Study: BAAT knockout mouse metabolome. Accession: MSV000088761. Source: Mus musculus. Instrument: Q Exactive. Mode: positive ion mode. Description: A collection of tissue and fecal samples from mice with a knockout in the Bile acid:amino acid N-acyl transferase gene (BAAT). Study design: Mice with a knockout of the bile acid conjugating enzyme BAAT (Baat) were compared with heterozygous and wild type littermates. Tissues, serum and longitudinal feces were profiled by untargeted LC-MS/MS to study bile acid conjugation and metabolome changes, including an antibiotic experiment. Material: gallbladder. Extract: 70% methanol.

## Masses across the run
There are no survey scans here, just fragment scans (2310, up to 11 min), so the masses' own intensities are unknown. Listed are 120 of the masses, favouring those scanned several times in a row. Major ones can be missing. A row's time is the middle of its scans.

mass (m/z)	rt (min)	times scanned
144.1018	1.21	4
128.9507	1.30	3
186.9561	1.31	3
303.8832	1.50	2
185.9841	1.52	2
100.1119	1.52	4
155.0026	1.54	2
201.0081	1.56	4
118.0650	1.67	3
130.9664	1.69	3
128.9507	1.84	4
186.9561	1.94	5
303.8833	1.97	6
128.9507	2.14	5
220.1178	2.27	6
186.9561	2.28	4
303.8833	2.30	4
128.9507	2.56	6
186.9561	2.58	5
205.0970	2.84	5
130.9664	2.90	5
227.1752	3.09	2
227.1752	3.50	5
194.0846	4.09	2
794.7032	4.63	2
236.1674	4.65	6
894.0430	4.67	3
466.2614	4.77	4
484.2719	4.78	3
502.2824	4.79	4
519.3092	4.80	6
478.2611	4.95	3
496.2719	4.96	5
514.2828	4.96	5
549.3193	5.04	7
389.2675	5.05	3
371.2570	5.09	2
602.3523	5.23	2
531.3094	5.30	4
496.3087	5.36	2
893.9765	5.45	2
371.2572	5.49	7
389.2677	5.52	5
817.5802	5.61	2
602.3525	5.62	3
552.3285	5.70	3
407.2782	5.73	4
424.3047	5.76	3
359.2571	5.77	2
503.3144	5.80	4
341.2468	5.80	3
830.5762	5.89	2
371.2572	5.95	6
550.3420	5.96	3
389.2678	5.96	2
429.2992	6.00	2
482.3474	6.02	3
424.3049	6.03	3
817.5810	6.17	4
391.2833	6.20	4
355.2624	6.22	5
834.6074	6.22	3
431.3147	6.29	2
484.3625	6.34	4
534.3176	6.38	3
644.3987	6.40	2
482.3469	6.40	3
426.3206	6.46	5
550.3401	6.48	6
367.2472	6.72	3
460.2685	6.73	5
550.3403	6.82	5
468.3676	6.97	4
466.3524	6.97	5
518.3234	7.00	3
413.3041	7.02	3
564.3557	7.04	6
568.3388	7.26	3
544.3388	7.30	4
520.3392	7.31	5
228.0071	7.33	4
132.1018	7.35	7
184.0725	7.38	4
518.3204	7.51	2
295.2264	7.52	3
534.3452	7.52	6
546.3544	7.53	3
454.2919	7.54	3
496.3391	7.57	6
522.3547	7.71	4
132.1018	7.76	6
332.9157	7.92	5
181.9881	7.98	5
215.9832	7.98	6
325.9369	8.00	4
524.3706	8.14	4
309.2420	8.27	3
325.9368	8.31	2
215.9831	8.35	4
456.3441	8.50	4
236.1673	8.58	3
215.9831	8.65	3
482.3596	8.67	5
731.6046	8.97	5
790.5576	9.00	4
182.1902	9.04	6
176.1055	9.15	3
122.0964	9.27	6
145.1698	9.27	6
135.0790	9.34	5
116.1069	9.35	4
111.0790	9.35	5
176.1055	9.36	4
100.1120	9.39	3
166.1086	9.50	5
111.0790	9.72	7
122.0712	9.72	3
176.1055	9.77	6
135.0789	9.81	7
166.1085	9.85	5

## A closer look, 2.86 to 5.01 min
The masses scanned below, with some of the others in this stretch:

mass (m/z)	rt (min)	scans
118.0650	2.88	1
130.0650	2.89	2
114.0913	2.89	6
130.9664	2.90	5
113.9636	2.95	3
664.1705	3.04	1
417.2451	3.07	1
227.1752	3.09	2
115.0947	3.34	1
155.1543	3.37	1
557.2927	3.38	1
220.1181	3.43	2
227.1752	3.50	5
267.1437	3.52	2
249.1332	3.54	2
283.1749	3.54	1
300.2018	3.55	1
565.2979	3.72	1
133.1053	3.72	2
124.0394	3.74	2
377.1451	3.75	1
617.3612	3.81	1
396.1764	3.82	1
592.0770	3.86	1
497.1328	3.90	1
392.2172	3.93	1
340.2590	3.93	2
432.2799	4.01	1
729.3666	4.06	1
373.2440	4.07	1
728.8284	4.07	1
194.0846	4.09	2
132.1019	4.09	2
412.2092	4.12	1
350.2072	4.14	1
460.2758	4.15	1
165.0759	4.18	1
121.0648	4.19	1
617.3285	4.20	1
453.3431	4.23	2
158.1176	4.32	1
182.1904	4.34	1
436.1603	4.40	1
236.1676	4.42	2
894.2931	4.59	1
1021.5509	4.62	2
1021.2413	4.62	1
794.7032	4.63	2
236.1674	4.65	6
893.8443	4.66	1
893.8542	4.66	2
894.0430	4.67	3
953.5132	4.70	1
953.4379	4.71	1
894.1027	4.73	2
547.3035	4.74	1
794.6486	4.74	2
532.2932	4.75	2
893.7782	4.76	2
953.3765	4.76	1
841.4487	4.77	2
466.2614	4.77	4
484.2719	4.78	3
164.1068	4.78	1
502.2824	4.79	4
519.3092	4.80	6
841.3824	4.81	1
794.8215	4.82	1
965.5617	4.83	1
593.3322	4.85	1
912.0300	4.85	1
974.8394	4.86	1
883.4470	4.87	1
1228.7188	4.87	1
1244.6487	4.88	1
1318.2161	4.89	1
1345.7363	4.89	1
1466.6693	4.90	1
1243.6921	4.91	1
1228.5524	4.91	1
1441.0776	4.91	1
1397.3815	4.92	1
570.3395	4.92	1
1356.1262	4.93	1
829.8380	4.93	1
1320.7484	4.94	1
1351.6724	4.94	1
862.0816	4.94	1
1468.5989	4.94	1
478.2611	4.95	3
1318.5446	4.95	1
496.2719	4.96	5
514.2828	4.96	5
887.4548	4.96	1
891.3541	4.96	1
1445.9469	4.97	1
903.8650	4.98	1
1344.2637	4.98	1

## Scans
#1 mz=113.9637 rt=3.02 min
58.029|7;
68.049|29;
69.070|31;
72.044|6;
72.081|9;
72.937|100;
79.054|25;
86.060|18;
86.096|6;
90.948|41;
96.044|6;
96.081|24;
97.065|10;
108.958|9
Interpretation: Reads as iron adduct ion (FeC2H4NO+).

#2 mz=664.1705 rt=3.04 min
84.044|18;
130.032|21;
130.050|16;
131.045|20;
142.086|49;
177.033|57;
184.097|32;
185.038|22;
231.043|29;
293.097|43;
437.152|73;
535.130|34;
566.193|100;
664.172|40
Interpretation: Precursor loses H3PO4 to 566.193, C5H7NO3 to 535.130. Fragments with one fitting formula: 142.086 C7H12NO2+, 130.050 C5H8NO3+, 84.044 C4H6NO+. Often a marker: 84.044 (glutamate or glutamine fragment); isomers are possible.

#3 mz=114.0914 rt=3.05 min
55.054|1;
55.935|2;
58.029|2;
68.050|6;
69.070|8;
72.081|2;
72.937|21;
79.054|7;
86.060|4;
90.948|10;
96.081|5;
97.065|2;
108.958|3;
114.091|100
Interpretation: Likely formula C6H11NO ([M+H]+, ion C6H12NO+).

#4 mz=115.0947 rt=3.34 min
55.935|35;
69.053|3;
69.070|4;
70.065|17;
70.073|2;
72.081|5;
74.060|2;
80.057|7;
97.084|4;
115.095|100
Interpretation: Tentative composition C6H12NO+. What was isolated is the M+1 isotope of that ion.

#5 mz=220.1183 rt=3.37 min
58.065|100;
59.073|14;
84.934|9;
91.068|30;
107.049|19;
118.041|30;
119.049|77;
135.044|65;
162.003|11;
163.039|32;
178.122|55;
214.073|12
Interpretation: [M+H]+ of C9H17NO5, probably pantothenic acid, CC(C)(CO)C(O)C(=O)NCCC(=O)O. A better scan would help confirm this.
Annotated peaks: 58.065 = C3H8N+ (C6H10O5 lost); 107.049 = C7H7O+; 118.041 = C8H6O+•; 119.049 = C8H7O+; 135.044 = C8H7O2+
Chance of each structure for C9H17NO5 [M+H]+: 73% pantothenic acid, CC(C)(CO)C(O)C(=O)NCCC(=O)O; 27% none of these

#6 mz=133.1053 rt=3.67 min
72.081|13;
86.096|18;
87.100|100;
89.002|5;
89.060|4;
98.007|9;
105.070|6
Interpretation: Tentative composition C6H14NO2+. What was isolated is the M+1 isotope of that ion.

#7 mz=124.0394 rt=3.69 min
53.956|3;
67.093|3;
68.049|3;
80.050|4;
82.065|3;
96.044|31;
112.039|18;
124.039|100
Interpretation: Likely formula C6H5NO2 ([M+H]+, ion C6H6NO2+).
Annotated peaks: 68.049 = C4H6N+ (C2O2 lost); 80.050 = C5H6N+ (CO2 lost); 96.044 = C5H6NO+ (CO lost); 124.039 = C6H6NO2+ precursor

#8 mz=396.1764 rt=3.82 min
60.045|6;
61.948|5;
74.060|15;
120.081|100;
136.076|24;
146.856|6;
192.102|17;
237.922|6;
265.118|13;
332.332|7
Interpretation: Candidate ion formulas, none certain: C18H26N3O7+ 0.52. Top candidate: [M+H]+ of C18H25N3O7. Assuming C18H26N3O7+: peaks explained: 265.118 C13H17N2O4+, 192.102 C11H14NO2+, 136.076 C8H10NO+, 120.081 C8H10N+, 74.060 C3H8NO+, 60.045 C2H6NO+.

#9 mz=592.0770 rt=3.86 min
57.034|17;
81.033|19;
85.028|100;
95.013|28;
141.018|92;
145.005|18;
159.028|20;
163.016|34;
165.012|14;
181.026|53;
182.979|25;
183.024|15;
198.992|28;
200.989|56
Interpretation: Fragments with one fitting formula: 141.018 C6H5O4+, 95.013 C5H3O2+, 85.028 C4H5O2+, 81.033 C5H5O+, 57.034 C3H5O+.

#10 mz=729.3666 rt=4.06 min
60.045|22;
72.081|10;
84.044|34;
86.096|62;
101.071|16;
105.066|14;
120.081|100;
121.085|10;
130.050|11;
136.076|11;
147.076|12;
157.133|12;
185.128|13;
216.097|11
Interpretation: Likely formula C35H49N7O10 ([M+H]+, ion C35H50N7O10+). What was isolated is the M+1 isotope of that ion.

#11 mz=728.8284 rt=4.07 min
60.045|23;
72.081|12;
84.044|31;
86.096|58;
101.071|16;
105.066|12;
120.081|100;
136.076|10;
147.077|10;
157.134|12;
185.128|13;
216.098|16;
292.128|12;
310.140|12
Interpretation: Fragments with one fitting formula: 157.134 C8H17N2O+, 147.077 C5H11N2O3+, 136.076 C8H10NO+, 120.081 C8H10N+, 105.066 C3H9N2O2+, 101.071 C4H9N2O+, 86.096 C5H12N+, 84.044 C4H6NO+, 72.081 C4H10N+, 60.045 C2H6NO+. Often a marker: 120.081 (phenylalanine immonium), 86.096 (leucine or isoleucine immonium), 84.044 (glutamate or glutamine fragment); isomers are possible.

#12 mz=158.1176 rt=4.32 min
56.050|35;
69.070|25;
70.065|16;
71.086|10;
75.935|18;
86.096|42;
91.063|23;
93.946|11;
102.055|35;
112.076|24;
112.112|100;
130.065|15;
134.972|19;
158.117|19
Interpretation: Likely formula C8H15NO2 ([M+H]+, ion C8H16NO2+). Class: Carboxylic acids and derivatives.
Annotated peaks: 56.050 = C3H6N+ (C5H10O2 lost); 69.070 = C5H9+ (C3H7NO2 lost); 70.065 = C4H8N+ (C4H8O2 lost); 71.086 = C5H11+ (C3H5NO2 lost); 86.096 = C5H12N+ (C3H4O2 lost); 102.055 = C4H8NO2+ (C4H8 lost); 112.076 = C6H10NO+ (C2H6O lost); 112.112 = C7H14N+ (CH2O2 lost); 158.117 = C8H16NO2+ precursor

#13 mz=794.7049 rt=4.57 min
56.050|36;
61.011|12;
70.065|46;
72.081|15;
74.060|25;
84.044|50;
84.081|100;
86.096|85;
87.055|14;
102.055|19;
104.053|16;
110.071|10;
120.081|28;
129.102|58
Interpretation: Fragments with one fitting formula: 129.102 C6H13N2O+, 120.081 C8H10N+, 110.071 C5H8N3+, 102.055 C4H8NO2+, 87.055 C3H7N2O+, 86.096 C5H12N+, 84.081 C5H10N+, 84.044 C4H6NO+, 74.060 C3H8NO+, 72.081 C4H10N+, 70.065 C4H8N+, 56.050 C3H6N+. Often a marker: 120.081 (phenylalanine immonium), 86.096 (leucine or isoleucine immonium), 84.081 (lysine or pipecolate immonium); isomers are possible.

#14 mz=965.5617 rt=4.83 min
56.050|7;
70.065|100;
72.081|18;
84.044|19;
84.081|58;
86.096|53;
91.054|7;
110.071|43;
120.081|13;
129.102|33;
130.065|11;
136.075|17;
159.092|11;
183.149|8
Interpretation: Likely formula C45H73N9O13 ([M+NH4]+, ion C45H77N10O13+).
Annotated peaks: 56.050 = C3H6N+; 70.065 = C4H8N+; 72.081 = C4H10N+; 84.044 = C4H6NO+; 84.081 = C5H10N+; 86.096 = C5H12N+; 91.054 = C7H7+; 110.071 = C5H8N3+; 120.081 = C8H10N+; 129.102 = C6H13N2O+; 130.065 = C9H8N+; 136.075 = C8H10NO+; 159.092 = C10H11N2+; 183.149 = C10H19N2O+

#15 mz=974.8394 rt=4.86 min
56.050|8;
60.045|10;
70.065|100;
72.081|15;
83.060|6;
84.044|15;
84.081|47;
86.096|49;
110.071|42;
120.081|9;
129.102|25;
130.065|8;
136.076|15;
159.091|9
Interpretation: Fragments with one fitting formula: 159.091 C10H11N2+, 136.076 C8H10NO+, 130.065 C9H8N+, 129.102 C6H13N2O+, 120.081 C8H10N+, 110.071 C5H8N3+, 86.096 C5H12N+, 84.081 C5H10N+, 84.044 C4H6NO+, 83.060 C4H7N2+, 72.081 C4H10N+, 70.065 C4H8N+, 60.045 C2H6NO+, 56.050 C3H6N+. Often a marker: 110.071 (histidine immonium), 86.096 (leucine or isoleucine immonium), 84.081 (lysine or pipecolate immonium); isomers are possible.

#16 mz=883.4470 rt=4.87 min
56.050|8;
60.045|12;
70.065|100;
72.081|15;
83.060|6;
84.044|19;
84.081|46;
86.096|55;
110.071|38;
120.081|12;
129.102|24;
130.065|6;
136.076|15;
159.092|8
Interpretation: Fragments with one fitting formula: 159.092 C10H11N2+, 136.076 C8H10NO+, 130.065 C9H8N+, 129.102 C6H13N2O+, 120.081 C8H10N+, 110.071 C5H8N3+, 86.096 C5H12N+, 84.081 C5H10N+, 84.044 C4H6NO+, 83.060 C4H7N2+, 72.081 C4H10N+, 70.065 C4H8N+, 60.045 C2H6NO+, 56.050 C3H6N+. Often a marker: 110.071 (histidine immonium), 86.096 (leucine or isoleucine immonium), 84.081 (lysine or pipecolate immonium); isomers are possible.

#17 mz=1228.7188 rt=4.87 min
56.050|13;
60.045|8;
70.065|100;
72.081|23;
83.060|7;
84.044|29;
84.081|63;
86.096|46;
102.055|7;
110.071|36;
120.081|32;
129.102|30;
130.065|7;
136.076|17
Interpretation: Likely formula C30H47N5O8 ([2M+NH4]+, ion C60H98N11O16+). Class: Carboxylic acids and derivatives. Another ion of the same compound would help confirm this.
Annotated peaks: 56.050 = C3H6N+; 60.045 = C2H6NO+; 70.065 = C4H8N+; 72.081 = C4H10N+; 83.060 = C4H7N2+; 84.044 = C4H6NO+; 84.081 = C5H10N+; 86.096 = C5H12N+; 102.055 = C4H8NO2+; 110.071 = C5H8N3+; 120.081 = C8H10N+; 129.102 = C6H13N2O+; 130.065 = C9H8N+; 136.076 = C8H10NO+

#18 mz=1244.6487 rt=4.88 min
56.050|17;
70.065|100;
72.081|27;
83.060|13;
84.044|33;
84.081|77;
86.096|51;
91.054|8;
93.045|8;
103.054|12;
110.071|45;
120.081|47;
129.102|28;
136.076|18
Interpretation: Likely formula C30H47NO12 ([2M+NH4]+, ion C60H98N3O24+). Another ion of the same compound would help confirm this.
Annotated peaks: 56.050 = C3H6N+; 70.065 = C4H8N+; 72.081 = C4H10N+; 83.060 = C4H7N2+; 84.044 = C4H6NO+; 84.081 = C5H10N+; 86.096 = C5H12N+; 91.054 = C7H7+; 93.045 = C5H5N2+; 103.054 = C8H7+; 110.071 = C5H8N3+; 120.081 = C8H10N+; 129.102 = C6H13N2O+; 136.076 = C8H10NO+

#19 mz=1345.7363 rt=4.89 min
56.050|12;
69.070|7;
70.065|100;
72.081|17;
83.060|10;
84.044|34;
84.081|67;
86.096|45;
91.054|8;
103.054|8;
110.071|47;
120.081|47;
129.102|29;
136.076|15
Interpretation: Fragments with one fitting formula: 136.076 C8H10NO+, 129.102 C6H13N2O+, 120.081 C8H10N+, 110.071 C5H8N3+, 103.054 C8H7+, 91.054 C7H7+, 86.096 C5H12N+, 84.081 C5H10N+, 84.044 C4H6NO+, 83.060 C4H7N2+, 72.081 C4H10N+, 70.065 C4H8N+, 69.070 C5H9+, 56.050 C3H6N+. Often a marker: 120.081 (phenylalanine immonium), 110.071 (histidine immonium), 86.096 (leucine or isoleucine immonium); isomers are possible.

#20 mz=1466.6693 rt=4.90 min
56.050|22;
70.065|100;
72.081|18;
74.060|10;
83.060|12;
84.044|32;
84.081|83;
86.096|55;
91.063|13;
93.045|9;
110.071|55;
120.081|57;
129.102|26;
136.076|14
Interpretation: Fragments with one fitting formula: 136.076 C8H10NO+, 129.102 C6H13N2O+, 120.081 C8H10N+, 110.071 C5H8N3+, 93.045 C5H5N2+, 86.096 C5H12N+, 84.081 C5H10N+, 84.044 C4H6NO+, 83.060 C4H7N2+, 74.060 C3H8NO+, 72.081 C4H10N+, 70.065 C4H8N+, 56.050 C3H6N+. Often a marker: 120.081 (phenylalanine immonium), 110.071 (histidine immonium), 86.096 (leucine or isoleucine immonium); isomers are possible.

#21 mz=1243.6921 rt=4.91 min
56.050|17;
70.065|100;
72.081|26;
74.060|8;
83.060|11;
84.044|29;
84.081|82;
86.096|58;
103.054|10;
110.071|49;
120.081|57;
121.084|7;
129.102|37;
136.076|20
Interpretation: Fragments with one fitting formula: 136.076 C8H10NO+, 129.102 C6H13N2O+, 120.081 C8H10N+, 110.071 C5H8N3+, 103.054 C8H7+, 86.096 C5H12N+, 84.081 C5H10N+, 84.044 C4H6NO+, 83.060 C4H7N2+, 74.060 C3H8NO+, 72.081 C4H10N+, 70.065 C4H8N+, 56.050 C3H6N+. Often a marker: 136.076 (tyrosine immonium), 120.081 (phenylalanine immonium), 110.071 (histidine immonium); isomers are possible.

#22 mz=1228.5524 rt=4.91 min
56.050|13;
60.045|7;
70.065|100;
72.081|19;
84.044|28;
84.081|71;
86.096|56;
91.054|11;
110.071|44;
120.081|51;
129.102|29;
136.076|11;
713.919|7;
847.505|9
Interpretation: Fragments with one fitting formula: 136.076 C8H10NO+, 129.102 C6H13N2O+, 120.081 C8H10N+, 110.071 C5H8N3+, 91.054 C7H7+, 86.096 C5H12N+, 84.081 C5H10N+, 84.044 C4H6NO+, 72.081 C4H10N+, 70.065 C4H8N+, 60.045 C2H6NO+, 56.050 C3H6N+. Often a marker: 120.081 (phenylalanine immonium), 110.071 (histidine immonium), 86.096 (leucine or isoleucine immonium); isomers are possible.

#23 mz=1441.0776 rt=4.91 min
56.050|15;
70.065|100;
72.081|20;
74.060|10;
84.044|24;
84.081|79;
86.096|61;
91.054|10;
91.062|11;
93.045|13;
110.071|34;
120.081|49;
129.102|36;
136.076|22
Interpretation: Fragments with one fitting formula: 136.076 C8H10NO+, 129.102 C6H13N2O+, 120.081 C8H10N+, 110.071 C5H8N3+, 93.045 C5H5N2+, 91.054 C7H7+, 86.096 C5H12N+, 84.081 C5H10N+, 84.044 C4H6NO+, 74.060 C3H8NO+, 72.081 C4H10N+, 70.065 C4H8N+, 56.050 C3H6N+. Often a marker: 136.076 (tyrosine immonium), 120.081 (phenylalanine immonium), 110.071 (histidine immonium); isomers are possible.

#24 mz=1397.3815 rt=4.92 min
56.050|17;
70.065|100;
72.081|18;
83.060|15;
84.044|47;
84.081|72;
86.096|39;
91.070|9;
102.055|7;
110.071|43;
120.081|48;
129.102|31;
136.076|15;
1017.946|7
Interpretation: Fragments with one fitting formula: 136.076 C8H10NO+, 129.102 C6H13N2O+, 120.081 C8H10N+, 110.071 C5H8N3+, 102.055 C4H8NO2+, 86.096 C5H12N+, 84.081 C5H10N+, 84.044 C4H6NO+, 83.060 C4H7N2+, 72.081 C4H10N+, 70.065 C4H8N+, 56.050 C3H6N+. Often a marker: 120.081 (phenylalanine immonium), 110.071 (histidine immonium), 86.096 (leucine or isoleucine immonium); isomers are possible.

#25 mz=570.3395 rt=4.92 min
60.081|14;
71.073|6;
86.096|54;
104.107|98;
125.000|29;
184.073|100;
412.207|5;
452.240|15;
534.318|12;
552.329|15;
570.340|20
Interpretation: A weak lead: LPC 18:1;O3, C26H52NO10P, [M+H]+.
Annotated peaks: 60.081 = C3H10N+; 86.096 = C5H12N+; 104.107 = C5H14NO+; 125.000 = C2H6O4P+; 184.073 = C5H15NO4P+; 452.240 = C20H39NO8P+ (C6H14O2 lost); 534.318 = C26H49NO8P+ (2 H2O lost); 552.329 = C26H51NO9P+ (H2O lost); 570.340 = C26H53NO10P+ precursor

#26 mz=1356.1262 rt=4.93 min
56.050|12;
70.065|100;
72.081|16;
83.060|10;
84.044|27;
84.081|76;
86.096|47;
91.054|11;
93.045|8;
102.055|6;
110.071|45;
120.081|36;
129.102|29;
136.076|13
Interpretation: Fragments with one fitting formula: 136.076 C8H10NO+, 129.102 C6H13N2O+, 120.081 C8H10N+, 110.071 C5H8N3+, 102.055 C4H8NO2+, 93.045 C5H5N2+, 91.054 C7H7+, 86.096 C5H12N+, 84.081 C5H10N+, 84.044 C4H6NO+, 83.060 C4H7N2+, 72.081 C4H10N+, 70.065 C4H8N+, 56.050 C3H6N+. Often a marker: 120.081 (phenylalanine immonium), 110.071 (histidine immonium), 86.096 (leucine or isoleucine immonium); isomers are possible.

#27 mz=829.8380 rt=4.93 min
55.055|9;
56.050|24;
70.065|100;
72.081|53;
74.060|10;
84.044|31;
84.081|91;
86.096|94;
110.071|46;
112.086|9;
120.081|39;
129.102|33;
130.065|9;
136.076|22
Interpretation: Fragments with one fitting formula: 136.076 C8H10NO+, 130.065 C9H8N+, 129.102 C6H13N2O+, 120.081 C8H10N+, 112.086 C5H10N3+, 110.071 C5H8N3+, 86.096 C5H12N+, 84.081 C5H10N+, 84.044 C4H6NO+, 74.060 C3H8NO+, 72.081 C4H10N+, 70.065 C4H8N+, 56.050 C3H6N+, 55.055 C4H7+. Often a marker: 136.076 (tyrosine immonium), 120.081 (phenylalanine immonium), 110.071 (histidine immonium); isomers are possible.

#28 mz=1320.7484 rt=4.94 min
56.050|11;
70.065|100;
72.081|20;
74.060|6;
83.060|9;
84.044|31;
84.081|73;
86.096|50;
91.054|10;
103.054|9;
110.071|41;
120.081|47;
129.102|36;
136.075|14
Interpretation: Fragments with one fitting formula: 136.075 C8H10NO+, 129.102 C6H13N2O+, 120.081 C8H10N+, 110.071 C5H8N3+, 103.054 C8H7+, 91.054 C7H7+, 86.096 C5H12N+, 84.081 C5H10N+, 84.044 C4H6NO+, 83.060 C4H7N2+, 74.060 C3H8NO+, 72.081 C4H10N+, 70.065 C4H8N+, 56.050 C3H6N+. Often a marker: 120.081 (phenylalanine immonium), 110.071 (histidine immonium), 86.096 (leucine or isoleucine immonium); isomers are possible.

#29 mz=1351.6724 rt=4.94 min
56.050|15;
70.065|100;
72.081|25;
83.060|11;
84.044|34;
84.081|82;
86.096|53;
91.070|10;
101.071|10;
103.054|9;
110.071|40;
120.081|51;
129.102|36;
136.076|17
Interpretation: Fragments with one fitting formula: 136.076 C8H10NO+, 129.102 C6H13N2O+, 120.081 C8H10N+, 110.071 C5H8N3+, 103.054 C8H7+, 101.071 C4H9N2O+, 86.096 C5H12N+, 84.081 C5H10N+, 84.044 C4H6NO+, 83.060 C4H7N2+, 72.081 C4H10N+, 70.065 C4H8N+, 56.050 C3H6N+. Often a marker: 136.076 (tyrosine immonium), 120.081 (phenylalanine immonium), 110.071 (histidine immonium); isomers are possible.

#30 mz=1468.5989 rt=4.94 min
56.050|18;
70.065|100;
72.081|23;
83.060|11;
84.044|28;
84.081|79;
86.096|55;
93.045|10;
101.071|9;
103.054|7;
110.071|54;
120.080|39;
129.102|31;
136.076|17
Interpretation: Fragments with one fitting formula: 136.076 C8H10NO+, 129.102 C6H13N2O+, 120.080 C8H10N+, 110.071 C5H8N3+, 103.054 C8H7+, 101.071 C4H9N2O+, 93.045 C5H5N2+, 86.096 C5H12N+, 84.081 C5H10N+, 84.044 C4H6NO+, 83.060 C4H7N2+, 72.081 C4H10N+, 70.065 C4H8N+, 56.050 C3H6N+. Often a marker: 136.076 (tyrosine immonium), 120.080 (phenylalanine immonium), 110.071 (histidine immonium); isomers are possible.

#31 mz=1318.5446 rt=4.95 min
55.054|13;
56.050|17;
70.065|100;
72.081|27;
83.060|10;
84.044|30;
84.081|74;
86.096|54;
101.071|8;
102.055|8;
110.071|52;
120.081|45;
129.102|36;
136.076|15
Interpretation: Fragments with one fitting formula: 136.076 C8H10NO+, 129.102 C6H13N2O+, 120.081 C8H10N+, 110.071 C5H8N3+, 102.055 C4H8NO2+, 101.071 C4H9N2O+, 86.096 C5H12N+, 84.081 C5H10N+, 84.044 C4H6NO+, 83.060 C4H7N2+, 72.081 C4H10N+, 70.065 C4H8N+, 56.050 C3H6N+, 55.054 C4H7+. Often a marker: 136.076 (tyrosine immonium), 120.081 (phenylalanine immonium), 110.071 (histidine immonium); isomers are possible.

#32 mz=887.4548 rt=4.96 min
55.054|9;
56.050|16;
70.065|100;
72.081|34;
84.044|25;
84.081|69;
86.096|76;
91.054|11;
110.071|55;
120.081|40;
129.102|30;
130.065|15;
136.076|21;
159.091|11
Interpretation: Fragments with one fitting formula: 159.091 C10H11N2+, 136.076 C8H10NO+, 130.065 C9H8N+, 129.102 C6H13N2O+, 120.081 C8H10N+, 110.071 C5H8N3+, 91.054 C7H7+, 86.096 C5H12N+, 84.081 C5H10N+, 84.044 C4H6NO+, 72.081 C4H10N+, 70.065 C4H8N+, 56.050 C3H6N+, 55.054 C4H7+. Often a marker: 136.076 (tyrosine immonium), 130.065 (indole methylene), 120.081 (phenylalanine immonium); isomers are possible.

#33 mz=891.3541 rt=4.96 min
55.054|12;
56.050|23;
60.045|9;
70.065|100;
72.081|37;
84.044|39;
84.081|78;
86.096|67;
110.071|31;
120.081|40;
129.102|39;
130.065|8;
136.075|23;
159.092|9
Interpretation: Fragments with one fitting formula: 159.092 C10H11N2+, 136.075 C8H10NO+, 130.065 C9H8N+, 129.102 C6H13N2O+, 120.081 C8H10N+, 110.071 C5H8N3+, 86.096 C5H12N+, 84.081 C5H10N+, 84.044 C4H6NO+, 72.081 C4H10N+, 70.065 C4H8N+, 60.045 C2H6NO+, 56.050 C3H6N+, 55.054 C4H7+. Often a marker: 136.075 (tyrosine immonium), 120.081 (phenylalanine immonium), 110.071 (histidine immonium); isomers are possible.

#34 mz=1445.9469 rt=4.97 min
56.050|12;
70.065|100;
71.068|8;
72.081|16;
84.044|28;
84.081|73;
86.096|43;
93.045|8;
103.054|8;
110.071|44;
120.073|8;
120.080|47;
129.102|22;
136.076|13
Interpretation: Fragments with one fitting formula: 136.076 C8H10NO+, 129.102 C6H13N2O+, 120.080 C8H10N+, 110.071 C5H8N3+, 103.054 C8H7+, 93.045 C5H5N2+, 86.096 C5H12N+, 84.081 C5H10N+, 84.044 C4H6NO+, 72.081 C4H10N+, 70.065 C4H8N+, 56.050 C3H6N+. Often a marker: 120.080 (phenylalanine immonium), 110.071 (histidine immonium), 86.096 (leucine or isoleucine immonium); isomers are possible.

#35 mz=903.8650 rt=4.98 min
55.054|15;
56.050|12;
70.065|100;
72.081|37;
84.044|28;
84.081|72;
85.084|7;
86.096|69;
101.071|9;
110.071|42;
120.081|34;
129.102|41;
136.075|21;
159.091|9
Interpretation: Fragments with one fitting formula: 159.091 C10H11N2+, 136.075 C8H10NO+, 129.102 C6H13N2O+, 120.081 C8H10N+, 110.071 C5H8N3+, 101.071 C4H9N2O+, 86.096 C5H12N+, 84.081 C5H10N+, 84.044 C4H6NO+, 72.081 C4H10N+, 70.065 C4H8N+, 56.050 C3H6N+, 55.054 C4H7+. Often a marker: 136.075 (tyrosine immonium), 120.081 (phenylalanine immonium), 110.071 (histidine immonium); isomers are possible.

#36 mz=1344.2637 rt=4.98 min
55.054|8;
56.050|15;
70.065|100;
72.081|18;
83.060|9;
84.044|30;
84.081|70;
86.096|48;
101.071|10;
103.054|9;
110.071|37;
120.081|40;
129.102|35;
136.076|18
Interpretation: Fragments with one fitting formula: 136.076 C8H10NO+, 129.102 C6H13N2O+, 120.081 C8H10N+, 110.071 C5H8N3+, 103.054 C8H7+, 101.071 C4H9N2O+, 86.096 C5H12N+, 84.081 C5H10N+, 84.044 C4H6NO+, 83.060 C4H7N2+, 72.081 C4H10N+, 70.065 C4H8N+, 56.050 C3H6N+, 55.054 C4H7+. Often a marker: 136.076 (tyrosine immonium), 120.081 (phenylalanine immonium), 110.071 (histidine immonium); isomers are possible.

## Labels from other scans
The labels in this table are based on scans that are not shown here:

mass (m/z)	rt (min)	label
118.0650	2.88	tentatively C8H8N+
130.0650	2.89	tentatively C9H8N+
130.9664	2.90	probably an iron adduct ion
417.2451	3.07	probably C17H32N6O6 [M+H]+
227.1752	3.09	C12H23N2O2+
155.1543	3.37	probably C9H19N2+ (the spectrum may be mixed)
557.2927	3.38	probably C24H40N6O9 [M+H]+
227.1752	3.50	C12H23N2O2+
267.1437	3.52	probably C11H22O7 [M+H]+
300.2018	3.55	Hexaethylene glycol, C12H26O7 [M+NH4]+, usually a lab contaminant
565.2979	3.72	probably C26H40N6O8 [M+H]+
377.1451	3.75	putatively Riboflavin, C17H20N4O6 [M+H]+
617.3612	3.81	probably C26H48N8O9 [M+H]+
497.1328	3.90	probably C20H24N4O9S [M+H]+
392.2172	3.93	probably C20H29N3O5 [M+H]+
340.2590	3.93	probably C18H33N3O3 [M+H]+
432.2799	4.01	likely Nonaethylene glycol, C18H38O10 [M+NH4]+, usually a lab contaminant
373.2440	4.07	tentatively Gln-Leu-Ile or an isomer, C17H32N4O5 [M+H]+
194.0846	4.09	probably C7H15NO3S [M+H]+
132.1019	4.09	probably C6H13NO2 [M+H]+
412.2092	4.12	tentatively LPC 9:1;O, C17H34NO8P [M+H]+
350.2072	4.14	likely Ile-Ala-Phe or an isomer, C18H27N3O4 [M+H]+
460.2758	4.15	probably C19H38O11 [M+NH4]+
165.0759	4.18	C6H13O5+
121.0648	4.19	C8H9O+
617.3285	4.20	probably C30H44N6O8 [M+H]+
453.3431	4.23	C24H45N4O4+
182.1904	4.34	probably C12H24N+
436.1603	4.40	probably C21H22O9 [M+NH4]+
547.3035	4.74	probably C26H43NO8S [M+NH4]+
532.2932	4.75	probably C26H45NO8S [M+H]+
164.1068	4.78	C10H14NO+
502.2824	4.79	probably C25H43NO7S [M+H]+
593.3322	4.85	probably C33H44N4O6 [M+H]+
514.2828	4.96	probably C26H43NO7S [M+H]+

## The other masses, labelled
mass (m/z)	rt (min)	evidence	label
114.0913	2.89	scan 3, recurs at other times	probably C6H11NO [M+H]+ (perhaps background, or a peak's tail)
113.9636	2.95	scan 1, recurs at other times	probably an iron adduct ion (perhaps background, or a peak's tail)
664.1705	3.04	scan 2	unlabelled
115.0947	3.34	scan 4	perhaps an isotope peak of C6H12NO+
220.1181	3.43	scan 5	likely pantothenic acid, C9H17NO5 [M+H]+
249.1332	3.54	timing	probably [M+H-H2O]+ of the molecule that gives 267.1437 (C11H22O7)
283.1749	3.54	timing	probably [M+H]+ of the molecule that gives 300.2018 (Hexaethylene glycol), usually a lab contaminant
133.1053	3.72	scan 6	perhaps an isotope peak of C6H14NO2+
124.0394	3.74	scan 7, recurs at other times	probably C6H5NO2 [M+H]+ (perhaps background, or a peak's tail)
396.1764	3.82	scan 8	unlabelled
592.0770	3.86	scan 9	unlabelled
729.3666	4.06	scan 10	perhaps an isotope peak of C35H50N7O10+
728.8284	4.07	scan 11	unlabelled
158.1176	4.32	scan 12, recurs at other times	probably C8H15NO2 [M+H]+ (perhaps background, or a peak's tail)
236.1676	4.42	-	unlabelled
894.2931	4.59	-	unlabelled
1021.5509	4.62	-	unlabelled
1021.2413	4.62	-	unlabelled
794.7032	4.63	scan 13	unlabelled
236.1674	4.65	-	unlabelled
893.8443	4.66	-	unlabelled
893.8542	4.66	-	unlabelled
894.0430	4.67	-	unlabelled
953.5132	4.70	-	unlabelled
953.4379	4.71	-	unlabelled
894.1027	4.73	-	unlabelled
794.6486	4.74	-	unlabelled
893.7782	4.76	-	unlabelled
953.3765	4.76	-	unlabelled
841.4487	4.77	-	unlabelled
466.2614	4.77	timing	probably [M+H-2H2O]+ of the molecule that gives 502.2824 (C25H43NO7S)
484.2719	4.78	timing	probably [M+H-H2O]+ of the molecule that gives 502.2824 (C25H43NO7S)
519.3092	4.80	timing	probably [M+NH4]+ of the molecule that gives 502.2824 (C25H43NO7S)
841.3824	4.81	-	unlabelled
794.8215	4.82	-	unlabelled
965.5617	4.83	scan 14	probably C45H73N9O13 [M+NH4]+
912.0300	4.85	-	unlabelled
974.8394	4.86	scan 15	unlabelled
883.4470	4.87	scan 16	unlabelled
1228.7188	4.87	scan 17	probably C30H47N5O8 [2M+NH4]+
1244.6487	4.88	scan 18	probably C30H47NO12 [2M+NH4]+
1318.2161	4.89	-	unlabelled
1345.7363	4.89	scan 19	unlabelled
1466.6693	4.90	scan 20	unlabelled
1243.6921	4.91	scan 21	unlabelled
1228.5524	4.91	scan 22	unlabelled
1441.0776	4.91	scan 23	unlabelled
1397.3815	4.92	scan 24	unlabelled
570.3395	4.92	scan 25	tentatively LPC 18:1;O3, C26H52NO10P [M+H]+
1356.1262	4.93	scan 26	unlabelled
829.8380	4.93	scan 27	unlabelled
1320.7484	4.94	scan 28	unlabelled
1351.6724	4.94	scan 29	unlabelled
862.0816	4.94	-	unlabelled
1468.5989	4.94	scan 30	unlabelled
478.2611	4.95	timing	probably [M+H-2H2O]+ of the molecule that gives 514.2828 (C26H43NO7S)
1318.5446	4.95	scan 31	unlabelled
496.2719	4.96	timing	probably [M+H-H2O]+ of the molecule that gives 514.2828 (C26H43NO7S)
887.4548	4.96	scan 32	unlabelled
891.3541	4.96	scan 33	unlabelled
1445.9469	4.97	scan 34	unlabelled
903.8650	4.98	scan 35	unlabelled
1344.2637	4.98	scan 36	unlabelled

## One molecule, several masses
- At 3.52 min, 2 masses probably come from one molecule, C11H22O7: 267.1437 [M+H]+ and 249.1332 [M+H-H2O]+.
- At 3.55 min, 2 masses probably come from one molecule, Hexaethylene glycol (C12H26O7), usually a lab contaminant: 300.2018 [M+NH4]+ and 283.1749 [M+H]+.
- At 4.79 min, 4 masses probably come from one molecule, C25H43NO7S: 502.2824 [M+H]+, 519.3092 [M+NH4]+, 484.2719 [M+H-H2O]+ and 466.2614 [M+H-2H2O]+.
- At 4.96 min, 3 masses probably come from one molecule, C26H43NO7S: 514.2828 [M+H]+, 496.2719 [M+H-H2O]+ and 478.2611 [M+H-2H2O]+.